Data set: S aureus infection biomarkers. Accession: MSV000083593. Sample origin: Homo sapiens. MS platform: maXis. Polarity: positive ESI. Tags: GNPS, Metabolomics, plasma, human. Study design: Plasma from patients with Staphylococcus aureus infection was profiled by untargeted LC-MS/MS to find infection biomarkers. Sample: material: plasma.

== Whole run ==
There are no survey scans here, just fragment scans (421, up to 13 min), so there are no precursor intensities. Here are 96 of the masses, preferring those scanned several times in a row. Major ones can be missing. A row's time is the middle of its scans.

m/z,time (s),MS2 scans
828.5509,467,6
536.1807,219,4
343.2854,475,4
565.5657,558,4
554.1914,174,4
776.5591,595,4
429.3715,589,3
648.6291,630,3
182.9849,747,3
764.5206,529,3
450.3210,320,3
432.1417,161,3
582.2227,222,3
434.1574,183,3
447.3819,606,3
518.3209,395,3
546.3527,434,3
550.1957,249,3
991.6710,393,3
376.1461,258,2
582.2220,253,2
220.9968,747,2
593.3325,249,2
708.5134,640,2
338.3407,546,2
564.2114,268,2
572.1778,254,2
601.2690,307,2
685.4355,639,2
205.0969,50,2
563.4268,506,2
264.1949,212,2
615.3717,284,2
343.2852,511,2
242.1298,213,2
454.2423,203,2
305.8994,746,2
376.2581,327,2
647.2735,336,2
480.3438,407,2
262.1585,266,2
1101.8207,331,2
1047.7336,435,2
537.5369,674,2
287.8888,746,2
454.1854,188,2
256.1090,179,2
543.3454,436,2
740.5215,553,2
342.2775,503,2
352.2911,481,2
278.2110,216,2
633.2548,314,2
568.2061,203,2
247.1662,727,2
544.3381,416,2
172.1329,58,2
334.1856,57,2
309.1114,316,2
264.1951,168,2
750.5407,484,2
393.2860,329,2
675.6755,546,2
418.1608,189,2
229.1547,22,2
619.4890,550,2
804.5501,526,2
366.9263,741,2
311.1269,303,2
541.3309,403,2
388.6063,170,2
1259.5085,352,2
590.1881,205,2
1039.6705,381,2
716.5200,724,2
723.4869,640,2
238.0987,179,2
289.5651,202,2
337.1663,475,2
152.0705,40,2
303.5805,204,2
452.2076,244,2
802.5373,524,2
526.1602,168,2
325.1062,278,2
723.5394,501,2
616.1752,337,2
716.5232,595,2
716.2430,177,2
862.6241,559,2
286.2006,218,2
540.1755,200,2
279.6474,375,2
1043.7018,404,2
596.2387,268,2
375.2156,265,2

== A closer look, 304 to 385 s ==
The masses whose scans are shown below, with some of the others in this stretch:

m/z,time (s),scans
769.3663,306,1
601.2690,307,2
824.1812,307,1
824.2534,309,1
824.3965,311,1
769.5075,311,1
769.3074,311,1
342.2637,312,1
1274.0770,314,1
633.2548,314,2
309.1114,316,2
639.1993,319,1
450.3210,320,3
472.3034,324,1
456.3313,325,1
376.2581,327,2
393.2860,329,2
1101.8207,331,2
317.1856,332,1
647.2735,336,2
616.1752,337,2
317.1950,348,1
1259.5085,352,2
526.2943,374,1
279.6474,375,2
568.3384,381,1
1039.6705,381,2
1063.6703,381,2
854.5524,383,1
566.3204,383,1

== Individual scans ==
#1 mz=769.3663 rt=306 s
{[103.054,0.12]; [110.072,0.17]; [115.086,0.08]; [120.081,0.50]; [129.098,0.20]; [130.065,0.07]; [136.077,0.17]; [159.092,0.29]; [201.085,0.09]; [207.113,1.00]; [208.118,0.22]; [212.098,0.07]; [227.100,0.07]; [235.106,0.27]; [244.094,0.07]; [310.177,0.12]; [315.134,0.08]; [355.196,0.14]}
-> Tentative composition C40H49N8O8+. Estimated probability 0.70.
Assigned peaks: m/z 355.196 C16H27N4O5+; m/z 310.177 C16H20N7+; m/z 235.106 C12H15N2O3+; m/z 207.113 C11H15N2O2+; m/z 159.092 C10H11N2+; m/z 130.065 C9H8N+; m/z 120.081 C8H10N+; m/z 115.086 C5H11N2O+; m/z 103.054 C8H7+

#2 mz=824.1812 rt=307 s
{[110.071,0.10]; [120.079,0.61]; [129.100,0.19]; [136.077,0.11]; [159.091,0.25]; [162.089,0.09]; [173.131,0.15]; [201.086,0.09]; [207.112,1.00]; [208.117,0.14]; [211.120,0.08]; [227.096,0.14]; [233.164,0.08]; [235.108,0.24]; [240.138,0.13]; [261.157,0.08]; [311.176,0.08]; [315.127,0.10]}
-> Low-mass fragments fit 173.131 C13H17+, 159.091 C10H11N2+.

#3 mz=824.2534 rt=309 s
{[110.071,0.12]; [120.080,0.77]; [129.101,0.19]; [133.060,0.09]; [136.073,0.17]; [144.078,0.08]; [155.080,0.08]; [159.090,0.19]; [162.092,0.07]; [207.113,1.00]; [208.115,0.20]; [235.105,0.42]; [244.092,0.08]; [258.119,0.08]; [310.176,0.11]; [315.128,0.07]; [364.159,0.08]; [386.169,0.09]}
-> Low-mass fragments fit 120.080 C8H10N+, 110.071 C5H8N3+.

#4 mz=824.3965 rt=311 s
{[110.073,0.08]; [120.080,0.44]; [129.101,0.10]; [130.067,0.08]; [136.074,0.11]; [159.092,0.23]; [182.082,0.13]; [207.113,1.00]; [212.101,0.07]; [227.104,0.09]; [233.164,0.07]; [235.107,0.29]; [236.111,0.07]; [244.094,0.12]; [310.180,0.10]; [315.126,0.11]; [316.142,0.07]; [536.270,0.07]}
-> Tentative composition C44H54N7O9+. Estimated probability 0.63.
Assigned peaks: m/z 315.126 C7H19N6O8+; m/z 310.180 C20H24NO2+; m/z 244.094 C10H10N7O+; m/z 235.107 C12H15N2O3+; m/z 233.164 C14H21N2O+; m/z 227.104 C11H11N6+; m/z 207.113 C11H15N2O2+; m/z 182.082 C12H10N2+•; m/z 159.092 C10H11N2+; m/z 136.074 C6H8N4+•; m/z 120.080 C8H10N+
Chance of each structure for C44H53N7O9 [M+H]+: CC(C)CC1NC(=O)C(Cc2ccccc2)NC(=O)C(Cc2c[nH]c3ccccc23)NC(=O)C(Cc2ccc(O)cc2)NC(=O)C(C)NC(=O)C(CCC(=O)O)N(C)C1=O (in silico) (6%); CCC(C)C(NC(=O)C(N)Cc1c[nH]c2ccccc12)C(=O)NC(Cc1ccccc1)C(=O)NC(CC(=O)O)C(=O)N1CCCC1C(=O)NC(Cc1ccccc1)C(=O)O (4%); not listed (90%)

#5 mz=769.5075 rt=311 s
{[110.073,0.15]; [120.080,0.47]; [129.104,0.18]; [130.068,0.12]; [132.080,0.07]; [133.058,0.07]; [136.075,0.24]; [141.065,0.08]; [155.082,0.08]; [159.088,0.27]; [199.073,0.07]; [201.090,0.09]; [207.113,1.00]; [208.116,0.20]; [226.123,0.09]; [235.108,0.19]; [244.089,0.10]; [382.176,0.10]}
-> Low-mass fragments fit 141.065 C6H9N2O2+, 136.075 C8H10NO+, 132.080 C9H10N+, 120.080 C8H10N+.

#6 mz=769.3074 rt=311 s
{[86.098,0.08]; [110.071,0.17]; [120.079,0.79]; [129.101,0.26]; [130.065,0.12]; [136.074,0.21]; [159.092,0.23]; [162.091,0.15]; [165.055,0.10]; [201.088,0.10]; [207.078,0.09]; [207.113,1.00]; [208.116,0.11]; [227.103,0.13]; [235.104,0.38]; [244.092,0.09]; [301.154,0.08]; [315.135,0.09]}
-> Low-mass fragments fit 110.071 C5H8N3+.

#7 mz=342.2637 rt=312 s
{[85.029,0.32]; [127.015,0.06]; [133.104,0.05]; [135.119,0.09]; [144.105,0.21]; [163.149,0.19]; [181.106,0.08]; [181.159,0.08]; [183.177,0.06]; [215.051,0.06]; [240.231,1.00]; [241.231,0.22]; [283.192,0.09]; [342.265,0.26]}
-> Tentative composition C19H36NO4+. This scan alone may not settle the call. Estimated probability 0.69.
Assigned peaks: m/z 342.265 C19H36NO4+ precursor; m/z 240.231 C15H30NO+ (loss of C4H6O3); m/z 85.029 C4H5O2+

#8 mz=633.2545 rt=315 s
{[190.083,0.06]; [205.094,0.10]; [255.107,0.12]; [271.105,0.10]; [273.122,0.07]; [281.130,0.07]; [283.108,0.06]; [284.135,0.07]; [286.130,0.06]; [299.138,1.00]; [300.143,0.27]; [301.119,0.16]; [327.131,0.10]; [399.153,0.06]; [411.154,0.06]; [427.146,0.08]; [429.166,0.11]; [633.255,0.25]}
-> Tentative composition C33H37N4O9+. This spectrum alone may not be enough to confirm it. Estimated probability 0.74.
Assigned peaks: m/z 633.255 C33H37N4O9+ precursor; m/z 429.166 C22H25N2O7+; m/z 427.146 C17H23N4O9+; m/z 411.154 C22H23N2O6+; m/z 399.153 C21H23N2O6+; m/z 327.131 C15H21NO7+•; m/z 299.138 C17H19N2O3+; m/z 273.122 C15H17N2O3+

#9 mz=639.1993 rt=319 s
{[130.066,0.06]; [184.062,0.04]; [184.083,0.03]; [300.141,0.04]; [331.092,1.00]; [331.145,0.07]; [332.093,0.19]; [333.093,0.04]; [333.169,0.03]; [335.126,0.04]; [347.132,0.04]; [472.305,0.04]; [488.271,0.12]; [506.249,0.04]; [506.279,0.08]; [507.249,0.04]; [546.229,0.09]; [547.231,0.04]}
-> Ion C38H32NaO8+, likely [2M+Na]+ of C19H16O4; structure open. Another ion of the same compound would help confirm this. Estimated probability 0.85.
Assigned peaks: m/z 335.126 C21H19O4+; m/z 333.093 C15H18NaO7+; m/z 331.092 C19H16NaO4+

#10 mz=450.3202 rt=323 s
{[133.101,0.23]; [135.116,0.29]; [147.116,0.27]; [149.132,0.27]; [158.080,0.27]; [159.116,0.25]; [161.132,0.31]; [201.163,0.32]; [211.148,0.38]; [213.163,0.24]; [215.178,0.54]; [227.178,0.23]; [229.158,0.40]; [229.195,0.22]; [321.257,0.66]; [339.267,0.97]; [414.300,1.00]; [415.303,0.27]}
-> Likely Glycoursodeoxycholic acid, CC(CCC(=O)NCC(=O)O)C1CCC2C3C(O)CC4CC(O)CCC4(C)C3CCC12C (C26H43NO5, [M+H]+). Estimated probability 0.82. Class: Steroids and steroid derivatives.
Assigned peaks: m/z 414.300 C26H40NO3+ (loss of 2 H2O); m/z 339.267 C24H35O+; m/z 321.257 C24H33+; m/z 229.195 C17H25+; m/z 229.158 C16H21O+; m/z 227.178 C17H23+; m/z 215.178 C16H23+; m/z 213.163 C16H21+; m/z 211.148 C16H19+; m/z 201.163 C15H21+; m/z 161.132 C12H17+; m/z 159.116 C12H15+; m/z 158.080 C7H12NO3+; m/z 149.132 C11H17+; m/z 147.116 C11H15+; m/z 135.116 C10H15+; m/z 133.101 C10H13+
Chance of each structure for C26H43NO5 [M+H]+: Glycoursodeoxycholic acid, CC(CCC(=O)NCC(=O)O)C1CCC2C3C(O)CC4CC(O)CCC4(C)C3CCC12C (82%); glycodeoxycholic acid, CC(CCC(=O)NCC(=O)O)C1CCC2C3CCC4CC(O)CCC4(C)C3CC(O)C12C (3%); not listed (15%)

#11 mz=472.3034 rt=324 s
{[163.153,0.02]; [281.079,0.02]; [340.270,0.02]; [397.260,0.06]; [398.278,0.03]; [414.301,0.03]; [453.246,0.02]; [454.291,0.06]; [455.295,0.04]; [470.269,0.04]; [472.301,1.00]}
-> Comes out with scan 10, and the two masses fit one molecule, C26H43NO5, as [M+H]+ there and [M+Na]+ here. That would make the ion C26H43NNaO5+.

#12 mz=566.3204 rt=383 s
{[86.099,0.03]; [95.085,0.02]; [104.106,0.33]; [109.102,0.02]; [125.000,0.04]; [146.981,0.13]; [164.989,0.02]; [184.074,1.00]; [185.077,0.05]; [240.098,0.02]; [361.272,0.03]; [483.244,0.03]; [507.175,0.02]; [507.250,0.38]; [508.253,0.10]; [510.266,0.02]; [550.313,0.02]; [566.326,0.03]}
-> The ion is C28H50NNaO7P+. Another ion of the same compound would help confirm this.

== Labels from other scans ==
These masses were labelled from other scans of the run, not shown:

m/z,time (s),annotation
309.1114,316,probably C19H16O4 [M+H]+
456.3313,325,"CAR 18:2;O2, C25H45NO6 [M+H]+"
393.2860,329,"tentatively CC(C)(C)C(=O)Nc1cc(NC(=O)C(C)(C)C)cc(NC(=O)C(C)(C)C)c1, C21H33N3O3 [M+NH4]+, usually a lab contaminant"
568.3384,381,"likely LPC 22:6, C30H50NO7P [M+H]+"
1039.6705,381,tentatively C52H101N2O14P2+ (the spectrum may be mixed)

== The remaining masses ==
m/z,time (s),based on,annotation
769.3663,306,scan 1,tentatively C40H49N8O8+
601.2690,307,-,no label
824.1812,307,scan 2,no label
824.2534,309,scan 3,no label
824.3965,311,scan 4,tentatively C44H54N7O9+
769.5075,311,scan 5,no label
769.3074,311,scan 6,no label
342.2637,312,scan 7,tentatively C19H36NO4+
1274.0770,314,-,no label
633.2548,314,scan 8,tentatively C33H37N4O9+
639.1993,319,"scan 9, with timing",probably [2M+Na]+ of the molecule that gives 309.1114 (C19H16O4)
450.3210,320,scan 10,"likely Glycoursodeoxycholic acid, C26H43NO5 [M+H]+"
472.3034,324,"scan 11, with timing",probably [M+Na]+ of the molecule that gives 450.3210 (likely Glycoursodeoxycholic acid)
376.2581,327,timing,"probably [M+H]+ of the molecule that gives 393.2860 (C21H33N3O3), usually a lab contaminant"
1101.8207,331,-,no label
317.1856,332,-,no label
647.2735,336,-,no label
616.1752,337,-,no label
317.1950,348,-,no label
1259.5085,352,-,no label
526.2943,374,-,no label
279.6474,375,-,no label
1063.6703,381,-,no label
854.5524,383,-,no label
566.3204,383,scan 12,probably C28H50NNaO7P+

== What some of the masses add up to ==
- At 316 s, 2 masses probably come from one molecule, C19H16O4: 309.1114 [M+H]+ and 639.1993 [2M+Na]+.
- At 320 s, 2 masses probably come from one molecule, likely Glycoursodeoxycholic acid (C26H43NO5): 450.3210 [M+H]+ and 472.3034 [M+Na]+.
- At 329 s, 2 masses probably come from one molecule, tentatively CC(C)(C)C(=O)Nc1cc(NC(=O)C(C)(C)C)cc(NC(=O)C(C)(C)C)c1 (C21H33N3O3), usually a lab contaminant: 393.2860 [M+NH4]+ and 376.2581 [M+H]+.